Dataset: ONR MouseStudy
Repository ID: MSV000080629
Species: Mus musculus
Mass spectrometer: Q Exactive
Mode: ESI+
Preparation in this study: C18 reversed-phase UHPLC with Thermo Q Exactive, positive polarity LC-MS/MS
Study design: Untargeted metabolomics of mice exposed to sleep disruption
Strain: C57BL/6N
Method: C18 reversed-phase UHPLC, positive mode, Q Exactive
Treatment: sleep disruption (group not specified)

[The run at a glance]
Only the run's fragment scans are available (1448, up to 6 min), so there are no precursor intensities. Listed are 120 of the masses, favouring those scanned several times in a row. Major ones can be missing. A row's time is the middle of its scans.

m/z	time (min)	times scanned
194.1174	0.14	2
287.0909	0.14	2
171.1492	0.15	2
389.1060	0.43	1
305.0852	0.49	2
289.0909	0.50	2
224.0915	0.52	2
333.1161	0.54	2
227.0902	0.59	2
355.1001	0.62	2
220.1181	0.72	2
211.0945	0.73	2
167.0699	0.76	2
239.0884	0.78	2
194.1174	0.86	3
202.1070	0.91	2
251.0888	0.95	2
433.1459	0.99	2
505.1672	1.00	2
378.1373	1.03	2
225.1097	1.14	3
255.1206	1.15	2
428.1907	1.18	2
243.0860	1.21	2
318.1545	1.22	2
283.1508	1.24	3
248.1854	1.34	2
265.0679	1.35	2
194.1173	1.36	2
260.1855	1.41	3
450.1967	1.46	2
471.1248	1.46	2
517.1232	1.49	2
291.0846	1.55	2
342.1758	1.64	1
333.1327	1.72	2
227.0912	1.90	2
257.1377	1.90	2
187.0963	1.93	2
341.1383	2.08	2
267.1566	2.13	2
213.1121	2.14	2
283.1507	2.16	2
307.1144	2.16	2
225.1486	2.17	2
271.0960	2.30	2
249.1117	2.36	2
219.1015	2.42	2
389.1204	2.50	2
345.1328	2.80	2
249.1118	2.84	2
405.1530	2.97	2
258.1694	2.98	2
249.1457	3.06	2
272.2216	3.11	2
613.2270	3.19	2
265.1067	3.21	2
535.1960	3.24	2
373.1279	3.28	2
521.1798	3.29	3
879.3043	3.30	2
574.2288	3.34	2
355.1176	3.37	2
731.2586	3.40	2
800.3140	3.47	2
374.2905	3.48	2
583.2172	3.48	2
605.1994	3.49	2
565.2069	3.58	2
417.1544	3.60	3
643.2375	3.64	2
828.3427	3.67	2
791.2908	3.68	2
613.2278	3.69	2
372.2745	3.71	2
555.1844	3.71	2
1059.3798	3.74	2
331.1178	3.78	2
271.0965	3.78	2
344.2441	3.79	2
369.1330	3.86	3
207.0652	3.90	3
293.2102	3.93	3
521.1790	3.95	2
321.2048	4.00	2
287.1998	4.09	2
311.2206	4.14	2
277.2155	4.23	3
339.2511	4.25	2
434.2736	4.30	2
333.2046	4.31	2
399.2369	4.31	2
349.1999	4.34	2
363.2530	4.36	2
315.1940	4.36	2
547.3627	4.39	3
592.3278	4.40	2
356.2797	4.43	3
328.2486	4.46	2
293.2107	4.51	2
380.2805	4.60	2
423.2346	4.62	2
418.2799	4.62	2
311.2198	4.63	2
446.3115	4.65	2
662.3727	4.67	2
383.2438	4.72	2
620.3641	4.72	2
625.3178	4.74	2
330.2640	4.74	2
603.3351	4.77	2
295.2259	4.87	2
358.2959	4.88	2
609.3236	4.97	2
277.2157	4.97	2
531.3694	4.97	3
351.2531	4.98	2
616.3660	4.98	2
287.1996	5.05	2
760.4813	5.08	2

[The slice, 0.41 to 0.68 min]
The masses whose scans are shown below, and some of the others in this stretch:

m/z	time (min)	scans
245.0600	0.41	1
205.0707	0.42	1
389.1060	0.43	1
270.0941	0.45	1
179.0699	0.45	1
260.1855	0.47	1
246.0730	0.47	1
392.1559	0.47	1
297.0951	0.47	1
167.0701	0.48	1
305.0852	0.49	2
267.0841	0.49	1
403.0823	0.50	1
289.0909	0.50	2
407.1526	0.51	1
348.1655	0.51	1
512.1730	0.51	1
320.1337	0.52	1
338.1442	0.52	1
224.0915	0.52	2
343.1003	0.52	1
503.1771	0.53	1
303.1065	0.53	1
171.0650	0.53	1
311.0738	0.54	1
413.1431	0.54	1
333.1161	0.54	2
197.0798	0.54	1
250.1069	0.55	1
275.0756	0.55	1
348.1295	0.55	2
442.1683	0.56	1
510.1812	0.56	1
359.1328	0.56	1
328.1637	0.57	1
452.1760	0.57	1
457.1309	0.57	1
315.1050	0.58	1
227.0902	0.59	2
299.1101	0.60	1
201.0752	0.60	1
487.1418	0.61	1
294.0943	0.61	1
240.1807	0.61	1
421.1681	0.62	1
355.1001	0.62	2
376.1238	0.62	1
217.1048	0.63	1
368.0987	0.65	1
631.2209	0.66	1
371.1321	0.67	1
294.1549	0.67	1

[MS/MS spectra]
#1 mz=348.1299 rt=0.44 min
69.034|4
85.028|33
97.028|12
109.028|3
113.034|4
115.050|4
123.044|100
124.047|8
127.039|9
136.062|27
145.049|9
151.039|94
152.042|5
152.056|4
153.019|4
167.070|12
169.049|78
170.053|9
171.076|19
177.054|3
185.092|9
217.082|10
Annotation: C14H22NO9+; most likely C14H18O9 as [M+NH4]+. No structure assigned. Estimated probability 0.96.
Ranked candidates for C14H18O9 [M+NH4]+: O=C(O)Cc1ccc(O)cc1OC1OC(CO)C(O)C(O)C1O (21%) | Phenylacetic acid + 2O, O-Hex, O=C(O)Cc1cc(O)ccc1OC1OC(CO)C(O)C(O)C1O (4%) | something else (75%)
Annotated peaks: 69.034 = C4H5O+ | 85.028 = C4H5O2+ | 97.028 = C5H5O2+ | 123.044 = C7H7O2+ | 127.039 = C6H7O3+ | 145.049 = C6H9O4+ | 151.039 = C8H7O3+ | 152.056 = C4H10NO5+ | 153.019 = C7H5O4+ | 167.070 = C9H11O3+ | 169.049 = C8H9O4+

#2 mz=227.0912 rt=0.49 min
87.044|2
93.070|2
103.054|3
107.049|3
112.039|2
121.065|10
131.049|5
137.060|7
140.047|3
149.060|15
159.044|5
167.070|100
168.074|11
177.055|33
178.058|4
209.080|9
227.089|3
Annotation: C11H15O5+; most likely C11H14O5 as [M+H]+. No structure assigned. Estimated probability 0.98.
Annotated peaks: 121.065 = C8H9O+ | 131.049 = C9H7O+ | 149.060 = C9H9O2+ | 159.044 = C10H7O2+ | 167.070 = C9H11O3+ | 177.055 = C10H9O3+ | 209.080 = C11H13O4+ | 227.089 = C11H15O5+ (precursor)

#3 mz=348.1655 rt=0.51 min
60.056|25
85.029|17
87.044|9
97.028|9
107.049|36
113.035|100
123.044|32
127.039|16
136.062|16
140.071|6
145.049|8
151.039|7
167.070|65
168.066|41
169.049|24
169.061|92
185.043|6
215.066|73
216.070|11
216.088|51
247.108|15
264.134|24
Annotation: Fragments with one fitting formula: 140.071 C7H10NO2+, 113.035 C4H5N2O2+, 87.044 C4H7O2+, 85.029 C4H5O2+. No confident formula. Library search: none.

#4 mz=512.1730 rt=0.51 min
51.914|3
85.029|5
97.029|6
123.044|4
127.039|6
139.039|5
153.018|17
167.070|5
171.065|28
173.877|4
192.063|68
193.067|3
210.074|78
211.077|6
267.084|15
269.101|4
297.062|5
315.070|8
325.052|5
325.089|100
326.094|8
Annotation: C21H31NNaO12+; most likely C21H31NO12 as [M+Na]+. No structure assigned. This ion alone may not settle the call. Estimated probability 0.77.
Annotated peaks: 85.029 = C4H5O2+ | 97.029 = C5H5O2+ | 123.044 = C7H7O2+ | 127.039 = C6H7O3+ | 139.039 = C7H7O3+ | 153.018 = C7H5O4+ | 167.070 = C9H11O3+ | 171.065 = C8H11O4+ | 192.063 = C8H11NNaO3+ | 210.074 = C8H13NNaO4+ | 267.084 = C11H16NaO6+ | 297.062 = C13H13O8+ | 325.052 = C12H14NaO9+ | 325.089 = C13H18NaO8+

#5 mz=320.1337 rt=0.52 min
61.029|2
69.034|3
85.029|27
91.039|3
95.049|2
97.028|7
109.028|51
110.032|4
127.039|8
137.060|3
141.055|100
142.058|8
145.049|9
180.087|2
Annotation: C13H22NO8+; most likely C13H18O8 as [M+NH4]+. No structure assigned. Estimated probability 0.99. Class: Organooxygen compounds.
Ranked candidates for C13H18O8 [M+NH4]+: Methoxybenzenediol + O-Hex, COc1cc(O)ccc1OC1OC(CO)C(O)C(O)C1O (26%) | COc1cc(O)cc(OC2OC(CO)C(O)C(O)C2O)c1 (13%) | Tachioside, COc1cc(OC2OC(CO)C(O)C(O)C2O)ccc1O (12%) | COc1ccc(O)c(OC2OC(CO)C(O)C(O)C2O)c1 (7%) | COc1c(O)cccc1OC1OC(CO)C(O)C(O)C1O (6%) | something else (36%)
Annotated peaks: 85.029 = C4H5O2+ | 97.028 = C5H5O2+ | 109.028 = C6H5O2+ | 127.039 = C6H7O3+ | 141.055 = C7H9O3+ | 145.049 = C6H9O4+

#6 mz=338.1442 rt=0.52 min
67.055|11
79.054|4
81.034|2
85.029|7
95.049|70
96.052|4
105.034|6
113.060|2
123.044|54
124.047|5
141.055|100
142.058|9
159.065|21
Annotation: C13H24NO9+; most likely C13H20O9 as [M+NH4]+. No structure assigned. Estimated probability 0.99.
Annotated peaks: 67.055 = C5H7+ | 79.054 = C6H7+ | 85.029 = C4H5O2+ | 95.049 = C6H7O+ | 105.034 = C7H5O+ | 123.044 = C7H7O2+ | 141.055 = C7H9O3+ | 159.065 = C7H11O4+

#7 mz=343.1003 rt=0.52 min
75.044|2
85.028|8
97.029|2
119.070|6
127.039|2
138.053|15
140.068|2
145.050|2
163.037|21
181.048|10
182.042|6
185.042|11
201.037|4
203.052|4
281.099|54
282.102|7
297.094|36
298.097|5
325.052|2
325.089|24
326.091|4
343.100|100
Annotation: Comes out with scan 6, and the two masses fit one molecule, C13H20O9, as [M+NH4]+ there and [M+Na]+ here. The ion is then C13H20NaO9+.
Annotated peaks: 85.028 = C4H5O2+ | 97.029 = C5H5O2+ | 119.070 = C5H11O3+ | 163.037 = C7H8NaO3+ | 181.048 = C7H10NaO4+ | 185.042 = C6H10NaO5+ | 201.037 = C6H10NaO6+ | 203.052 = C6H12NaO6+ | 281.099 = C12H18NaO6+ | 297.094 = C12H18NaO7+ | 325.089 = C13H18NaO8+ | 343.100 = C13H20NaO9+ (precursor)

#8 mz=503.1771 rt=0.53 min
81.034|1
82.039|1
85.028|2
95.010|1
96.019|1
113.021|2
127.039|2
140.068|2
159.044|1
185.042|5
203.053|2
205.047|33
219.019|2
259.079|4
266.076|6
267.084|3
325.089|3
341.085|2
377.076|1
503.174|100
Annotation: C20H32NaO13+; most likely C20H32O13 as [M+Na]+. No structure assigned. Estimated probability 0.88.
Annotated peaks: 85.028 = C4H5O2+ | 95.010 = C3H4NaO2+ | 113.021 = C3H6NaO3+ | 127.039 = C6H7O3+ | 159.044 = C10H7O2+ | 185.042 = C6H10NaO5+ | 203.053 = C6H12NaO6+ | 205.047 = C9H10NaO4+ | 259.079 = C9H16NaO7+ | 266.076 = C11H15NaO6+• | 267.084 = C11H16NaO6+ | 325.089 = C13H18NaO8+ | 341.085 = C13H18NaO9+ | 503.174 = C20H32NaO13+ (precursor)

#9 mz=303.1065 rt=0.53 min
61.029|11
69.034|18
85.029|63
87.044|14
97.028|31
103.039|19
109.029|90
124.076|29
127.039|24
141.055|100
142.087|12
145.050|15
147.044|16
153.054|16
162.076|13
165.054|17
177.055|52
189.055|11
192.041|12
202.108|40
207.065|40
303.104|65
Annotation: Mass differences fit C6H10O5 to 141.055. Fragments with one fitting formula: 142.087 C7H12NO2+, 103.039 C4H7O3+, 87.044 C4H7O2+, 85.029 C4H5O2+, 69.034 C4H5O+, 61.029 C2H5O2+. No confident formula. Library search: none.

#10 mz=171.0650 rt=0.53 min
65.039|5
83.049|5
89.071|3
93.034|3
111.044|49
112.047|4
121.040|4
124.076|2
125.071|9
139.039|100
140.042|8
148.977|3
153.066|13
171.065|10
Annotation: C8H11O4+; most likely C8H10O4 as [M+H]+. No structure assigned. Estimated probability 0.90.
Annotated peaks: 65.039 = C5H5+ | 83.049 = C5H7O+ | 111.044 = C6H7O2+ | 139.039 = C7H7O3+ | 171.065 = C8H11O4+ (precursor)

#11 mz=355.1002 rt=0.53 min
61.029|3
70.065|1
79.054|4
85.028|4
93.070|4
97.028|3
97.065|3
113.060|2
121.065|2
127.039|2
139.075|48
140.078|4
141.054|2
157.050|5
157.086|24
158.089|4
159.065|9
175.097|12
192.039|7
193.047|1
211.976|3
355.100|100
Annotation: Ion formula probably C16H19O9+. A better scan would help confirm this. Estimated probability 0.74.
Ranked candidates for C16H18O9 [M+H]+: Cc1cc(=O)c2ccc(O)c(OC3OC(CO)C(O)C(O)C3O)c2o1 (6%) | C=Cc1oc2c(O)c(OC3OC(CO)C(O)C(O)C3O)ccc2c1O (4%) | CC=C1Oc2c(ccc(OC3OC(CO)C(O)C(O)C3O)c2O)C1=O (3%) | something else (87%)
Annotated peaks: 61.029 = C2H5O2+ | 79.054 = C6H7+ | 85.028 = C4H5O2+ | 93.070 = C7H9+ | 97.028 = C5H5O2+ | 97.065 = C6H9O+ | 139.075 = C8H11O2+ | 157.050 = C7H9O4+ | 157.086 = C8H13O3+ | 159.065 = C7H11O4+ | 175.097 = C8H15O4+ | 355.100 = C16H19O9+ (precursor)

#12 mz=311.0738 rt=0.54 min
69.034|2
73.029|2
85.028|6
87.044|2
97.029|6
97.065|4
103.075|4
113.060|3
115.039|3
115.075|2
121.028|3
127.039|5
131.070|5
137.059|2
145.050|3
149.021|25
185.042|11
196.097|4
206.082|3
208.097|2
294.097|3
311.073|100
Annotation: [M+Na]+ of C12H16O8; a weak lead is 2-(2,4-dihydroxyphenoxy)-6-(hydroxymethyl)oxane-3,4,5-triol, OCC1OC(Oc2ccc(O)cc2O)C(O)C(O)C1O or something close to it. Estimated probability 0.51.
Ranked candidates for C12H16O8 [M+Na]+: 2-(2,4-dihydroxyphenoxy)-6-(hydroxymethyl)oxane-3,4,5-triol, OCC1OC(Oc2ccc(O)cc2O)C(O)C(O)C1O (21%) | 2-(2,5-dihydroxyphenoxy)-6-(hydroxymethyl)oxane-3,4,5-triol, OCC1OC(Oc2cc(O)ccc2O)C(O)C(O)C1O (11%) | O=C1OC2C(OC(CO)C(O)C2O)OC12C=CC(O)C2 (5%) | 2-(2,3-dihydroxyphenoxy)-6-(hydroxymethyl)oxane-3,4,5-triol, OCC1OC(Oc2cccc(O)c2O)C(O)C(O)C1O (4%) | something else (59%)
Annotated peaks: 69.034 = C4H5O+ | 73.029 = C3H5O2+ | 85.028 = C4H5O2+ | 87.044 = C4H7O2+ | 97.029 = C5H5O2+ | 97.065 = C6H9O+ | 103.075 = C5H11O2+ | 113.060 = C6H9O2+ | 115.039 = C5H7O3+ | 115.075 = C6H11O2+ | 121.028 = C7H5O2+ | 127.039 = C6H7O3+ | 131.070 = C6H11O3+ | 145.050 = C6H9O4+ | 149.021 = C6H6NaO3+ | 185.042 = C6H10NaO5+ | 311.073 = C12H16NaO8+ (precursor)

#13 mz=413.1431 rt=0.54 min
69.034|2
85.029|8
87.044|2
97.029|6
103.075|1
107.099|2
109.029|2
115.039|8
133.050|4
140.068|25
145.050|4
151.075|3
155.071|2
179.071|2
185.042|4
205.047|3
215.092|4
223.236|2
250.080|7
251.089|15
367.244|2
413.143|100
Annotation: Ion formula probably C18H22N4NaO6+. A better scan would help confirm this. Estimated probability 0.69.
Annotated peaks: 69.034 = C4H5O+ | 85.029 = C4H5O2+ | 87.044 = C4H7O2+ | 97.029 = C5H5O2+ | 103.075 = C5H11O2+ | 109.029 = C6H5O2+ | 115.039 = C5H7O3+ | 133.050 = C5H9O4+ | 140.068 = C5H11NNaO2+ | 151.075 = C9H11O2+ | 155.071 = C8H11O3+ | 179.071 = C10H11O3+ | 205.047 = C9H10NaO4+ | 250.080 = C9H13N3NaO4+ | 413.143 = C18H22N4NaO6+ (precursor)

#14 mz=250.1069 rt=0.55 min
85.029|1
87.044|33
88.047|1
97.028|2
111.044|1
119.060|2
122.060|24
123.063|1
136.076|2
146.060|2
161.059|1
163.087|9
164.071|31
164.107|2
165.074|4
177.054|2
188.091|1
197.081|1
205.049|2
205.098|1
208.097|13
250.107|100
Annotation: Composition C13H16NO4+; not identified further. Estimated probability 0.98.
Annotated peaks: 87.044 = C4H7O2+ | 97.028 = C5H5O2+ | 122.060 = C7H8NO+ | 136.076 = C8H10NO+ | 146.060 = C9H8NO+ | 164.071 = C9H10NO2+ | 164.107 = C10H14NO+ | 177.054 = C10H9O3+ | 205.049 = C11H9O4+ | 208.097 = C11H14NO3+ | 250.107 = C13H16NO4+ (precursor)

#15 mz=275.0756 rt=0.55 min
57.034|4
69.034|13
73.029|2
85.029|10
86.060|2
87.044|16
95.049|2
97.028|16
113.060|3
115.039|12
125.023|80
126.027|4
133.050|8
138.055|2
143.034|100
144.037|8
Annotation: Composition C11H15O8+; not identified further. Estimated probability 0.93.
Annotated peaks: 69.034 = C4H5O+ | 85.029 = C4H5O2+ | 87.044 = C4H7O2+ | 97.028 = C5H5O2+ | 115.039 = C5H7O3+ | 125.023 = C6H5O3+ | 133.050 = C5H9O4+ | 143.034 = C6H7O4+

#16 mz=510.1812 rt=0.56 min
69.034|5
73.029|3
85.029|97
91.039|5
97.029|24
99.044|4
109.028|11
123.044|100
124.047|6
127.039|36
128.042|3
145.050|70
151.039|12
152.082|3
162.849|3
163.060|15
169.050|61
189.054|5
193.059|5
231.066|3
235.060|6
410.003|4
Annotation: C20H32NO14+; most likely C20H28O14 as [M+NH4]+. No structure assigned. Estimated probability 0.94.
Annotated peaks: 69.034 = C4H5O+ | 85.029 = C4H5O2+ | 91.039 = C3H7O3+ | 97.029 = C5H5O2+ | 99.044 = C5H7O2+ | 109.028 = C6H5O2+ | 123.044 = C7H7O2+ | 127.039 = C6H7O3+ | 145.050 = C6H9O4+ | 151.039 = C8H7O3+ | 163.060 = C6H11O5+ | 169.050 = C8H9O4+ | 189.054 = C11H9O3+ | 235.060 = C12H11O5+

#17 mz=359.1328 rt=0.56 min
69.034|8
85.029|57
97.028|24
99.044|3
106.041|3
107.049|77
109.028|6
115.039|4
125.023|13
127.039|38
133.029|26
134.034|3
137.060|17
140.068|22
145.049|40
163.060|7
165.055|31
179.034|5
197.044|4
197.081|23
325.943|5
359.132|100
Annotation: Mass differences fit C6H10O5 to 197.081. Tentative formulas, best first: C16H23O9+ 0.80. If right, neutral C16H22O9, [M+H]+. Under C16H23O9+: assigned product ions: 197.081 C10H13O4+, 197.044 C9H9O5+, 179.034 C9H7O4+, 165.055 C9H9O3+, 163.060 C6H11O5+, 145.049 C6H9O4+, 133.029 C8H5O2+, 127.039 C6H7O3+, 125.023 C6H5O3+, 115.039 C5H7O3+, 109.028 C6H5O2+, 107.049 C7H7O+, 99.044 C5H7O2+, 97.028 C5H5O2+, 85.029 C4H5O2+, 69.034 C4H5O+. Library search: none.

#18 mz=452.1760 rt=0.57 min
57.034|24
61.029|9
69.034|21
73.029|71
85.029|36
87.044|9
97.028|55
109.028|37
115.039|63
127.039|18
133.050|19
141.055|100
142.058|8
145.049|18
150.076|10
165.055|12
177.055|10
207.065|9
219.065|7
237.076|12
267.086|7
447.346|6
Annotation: C18H30NO12+; most likely C18H26O12 as [M+NH4]+. No structure assigned. Estimated probability 0.99. Class: Organooxygen compounds.
Annotated peaks: 57.034 = C3H5O+ | 61.029 = C2H5O2+ | 69.034 = C4H5O+ | 73.029 = C3H5O2+ | 85.029 = C4H5O2+ | 87.044 = C4H7O2+ | 97.028 = C5H5O2+ | 109.028 = C6H5O2+ | 115.039 = C5H7O3+ | 127.039 = C6H7O3+ | 133.050 = C5H9O4+ | 141.055 = C7H9O3+ | 145.049 = C6H9O4+ | 150.076 = C5H12NO4+ | 165.055 = C9H9O3+ | 177.055 = C10H9O3+ | 207.065 = C11H11O4+ | 219.065 = C12H11O4+ | 237.076 = C12H13O5+

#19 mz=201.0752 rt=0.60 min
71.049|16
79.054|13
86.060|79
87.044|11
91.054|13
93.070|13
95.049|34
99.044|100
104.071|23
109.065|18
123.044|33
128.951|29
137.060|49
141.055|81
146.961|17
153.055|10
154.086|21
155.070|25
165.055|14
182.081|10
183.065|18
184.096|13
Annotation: Composition C9H13O5+; not identified further. Estimated probability 1.00.
Annotated peaks: 71.049 = C4H7O+ | 79.054 = C6H7+ | 87.044 = C4H7O2+ | 91.054 = C7H7+ | 93.070 = C7H9+ | 95.049 = C6H7O+ | 99.044 = C5H7O2+ | 109.065 = C7H9O+ | 123.044 = C7H7O2+ | 141.055 = C7H9O3+ | 153.055 = C8H9O3+ | 155.070 = C8H11O3+ | 165.055 = C9H9O3+ | 183.065 = C9H11O4+

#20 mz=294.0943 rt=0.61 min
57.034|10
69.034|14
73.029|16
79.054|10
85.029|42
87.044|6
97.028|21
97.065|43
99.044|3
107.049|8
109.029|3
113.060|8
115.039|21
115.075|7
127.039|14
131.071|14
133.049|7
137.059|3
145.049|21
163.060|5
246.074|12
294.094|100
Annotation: Ion formula probably C12H17NNaO6+. This ion alone may not settle the call. Estimated probability 0.77.
Annotated peaks: 57.034 = C3H5O+ | 69.034 = C4H5O+ | 73.029 = C3H5O2+ | 79.054 = C6H7+ | 85.029 = C4H5O2+ | 87.044 = C4H7O2+ | 97.028 = C5H5O2+ | 97.065 = C6H9O+ | 99.044 = C5H7O2+ | 107.049 = C7H7O+ | 109.029 = C6H5O2+ | 113.060 = C6H9O2+ | 115.039 = C5H7O3+ | 115.075 = C6H11O2+ | 127.039 = C6H7O3+ | 131.071 = C6H11O3+ | 133.049 = C5H9O4+ | 145.049 = C6H9O4+ | 163.060 = C6H11O5+ | 246.074 = C11H13NNaO4+ | 294.094 = C12H17NNaO6+ (precursor)

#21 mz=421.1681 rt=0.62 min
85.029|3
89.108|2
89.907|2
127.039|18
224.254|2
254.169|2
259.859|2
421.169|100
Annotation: Fragments with one fitting formula: 89.108 C4H13N2+, 85.029 C4H5O2+. No confident formula. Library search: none.

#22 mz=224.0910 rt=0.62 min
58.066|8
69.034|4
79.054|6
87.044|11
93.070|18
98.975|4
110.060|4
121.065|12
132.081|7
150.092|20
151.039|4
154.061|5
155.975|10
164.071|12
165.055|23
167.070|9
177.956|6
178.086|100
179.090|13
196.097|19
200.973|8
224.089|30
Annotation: C11H14NO4+; most likely C11H13NO4 as [M+H]+. No structure assigned. Estimated probability 0.89.
Annotated peaks: 58.066 = C3H8N+ | 79.054 = C6H7+ | 87.044 = C4H7O2+ | 93.070 = C7H9+ | 110.060 = C6H8NO+ | 121.065 = C8H9O+ | 132.081 = C9H10N+ | 150.092 = C9H12NO+ | 164.071 = C9H10NO2+ | 165.055 = C9H9O3+ | 167.070 = C9H11O3+ | 178.086 = C10H12NO2+ | 196.097 = C10H14NO3+ | 224.089 = C11H14NO4+ (precursor)

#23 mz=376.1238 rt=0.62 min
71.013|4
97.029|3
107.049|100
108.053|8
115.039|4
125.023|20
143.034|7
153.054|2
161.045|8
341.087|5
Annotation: C15H22NO10+; most likely C15H18O10 as [M+NH4]+. No structure assigned. Estimated probability 0.97.
Annotated peaks: 107.049 = C7H7O+ | 115.039 = C5H7O3+ | 125.023 = C6H5O3+ | 143.034 = C6H7O4+ | 161.045 = C6H9O5+ | 341.087 = C15H17O9+

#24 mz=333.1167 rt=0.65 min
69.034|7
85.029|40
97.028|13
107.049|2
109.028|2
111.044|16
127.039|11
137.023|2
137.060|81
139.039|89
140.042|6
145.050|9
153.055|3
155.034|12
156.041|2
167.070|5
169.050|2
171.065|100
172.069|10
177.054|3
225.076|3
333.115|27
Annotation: C14H21O9+; most likely C14H20O9 as [M+H]+. No structure assigned. Estimated probability 0.95.
Ranked candidates for C14H20O9 [M+H]+: Koaburaside, COc1cc(OC2OC(CO)C(O)C(O)C2O)cc(OC)c1O (7%) | Leonuriside A, COc1cc(O)cc(OC)c1OC1OC(CO)C(O)C(O)C1O (3%) | something else (90%)
Annotated peaks: 69.034 = C4H5O+ | 85.029 = C4H5O2+ | 97.028 = C5H5O2+ | 111.044 = C6H7O2+ | 127.039 = C6H7O3+ | 139.039 = C7H7O3+ | 145.050 = C6H9O4+ | 155.034 = C7H7O4+ | 167.070 = C9H11O3+ | 171.065 = C8H11O4+ | 333.115 = C14H21O9+ (precursor)

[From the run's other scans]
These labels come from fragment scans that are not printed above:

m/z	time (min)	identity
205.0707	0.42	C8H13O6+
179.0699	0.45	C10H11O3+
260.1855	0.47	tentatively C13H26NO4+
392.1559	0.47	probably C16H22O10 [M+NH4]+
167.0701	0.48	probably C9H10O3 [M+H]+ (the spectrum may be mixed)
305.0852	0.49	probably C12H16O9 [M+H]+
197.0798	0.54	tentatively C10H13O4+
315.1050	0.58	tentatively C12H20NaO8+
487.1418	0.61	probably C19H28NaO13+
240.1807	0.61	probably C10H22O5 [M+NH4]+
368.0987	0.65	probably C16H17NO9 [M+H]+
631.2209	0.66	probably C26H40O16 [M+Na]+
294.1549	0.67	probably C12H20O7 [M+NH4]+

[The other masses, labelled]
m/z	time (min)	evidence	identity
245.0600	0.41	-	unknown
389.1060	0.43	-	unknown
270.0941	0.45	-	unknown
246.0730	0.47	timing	probably [M+Na]+ of the molecule that gives 224.0915 (C11H13NO4)
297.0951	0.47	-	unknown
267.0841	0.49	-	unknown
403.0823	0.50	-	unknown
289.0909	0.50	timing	probably [M+H]+ of the molecule that gives 311.0738 (C12H16O8)
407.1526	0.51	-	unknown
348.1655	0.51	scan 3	unknown
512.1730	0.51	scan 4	probably C21H31NO12 [M+Na]+
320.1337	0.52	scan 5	probably C13H18O8 [M+NH4]+
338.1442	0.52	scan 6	probably C13H20O9 [M+NH4]+
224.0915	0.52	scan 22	probably C11H13NO4 [M+H]+
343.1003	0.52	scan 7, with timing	probably [M+Na]+ of the molecule that gives 338.1442 (C13H20O9)
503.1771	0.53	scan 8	probably C20H32O13 [M+Na]+
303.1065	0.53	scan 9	unknown
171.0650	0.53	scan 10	probably C8H10O4 [M+H]+
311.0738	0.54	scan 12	tentatively 2-(2,4-dihydroxyphenoxy)-6-(hydroxymethyl)oxane-3,4,5-triol or an isomer, C12H16O8 [M+Na]+
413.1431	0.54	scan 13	tentatively C18H22N4NaO6+
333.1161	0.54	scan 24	probably C14H20O9 [M+H]+
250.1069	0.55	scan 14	C13H16NO4+
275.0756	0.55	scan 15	C11H15O8+
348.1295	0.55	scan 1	probably C14H18O9 [M+NH4]+
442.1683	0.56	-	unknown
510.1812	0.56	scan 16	probably C20H28O14 [M+NH4]+
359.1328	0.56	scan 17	unknown
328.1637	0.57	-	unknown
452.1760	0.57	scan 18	probably C18H26O12 [M+NH4]+
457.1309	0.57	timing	probably [M+Na]+ of the molecule that gives 452.1760 (C18H26O12)
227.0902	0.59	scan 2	probably C11H14O5 [M+H]+
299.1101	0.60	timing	probably [M+Na]+ of the molecule that gives 294.1549 (C12H20O7)
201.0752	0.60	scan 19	C9H13O5+
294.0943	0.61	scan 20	tentatively C12H17NNaO6+
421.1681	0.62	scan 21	unknown
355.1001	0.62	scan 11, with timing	tentatively C16H19O9+, though it may just be [M+Na]+ of the molecule that gives 333.1161 (C14H20O9)
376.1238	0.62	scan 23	probably C15H18O10 [M+NH4]+
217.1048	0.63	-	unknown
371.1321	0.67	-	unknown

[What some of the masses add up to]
- At 0.52 min, 2 masses probably come from one molecule, C13H20O9: 338.1442 [M+NH4]+ and 343.1003 [M+Na]+.
- At 0.52 min, 2 masses probably come from one molecule, C11H13NO4: 224.0915 [M+H]+ and 246.0730 [M+Na]+.
- At 0.54 min, 2 masses probably come from one molecule, tentatively 2-(2,4-dihydroxyphenoxy)-6-(hydroxymethyl)oxane-3,4,5-triol or an isomer (C12H16O8): 311.0738 [M+Na]+ and 289.0909 [M+H]+.
- At 0.57 min, 2 masses probably come from one molecule, C18H26O12: 452.1760 [M+NH4]+ and 457.1309 [M+Na]+.
- At 0.67 min, 2 masses probably come from one molecule, C12H20O7: 294.1549 [M+NH4]+ and 299.1101 [M+Na]+.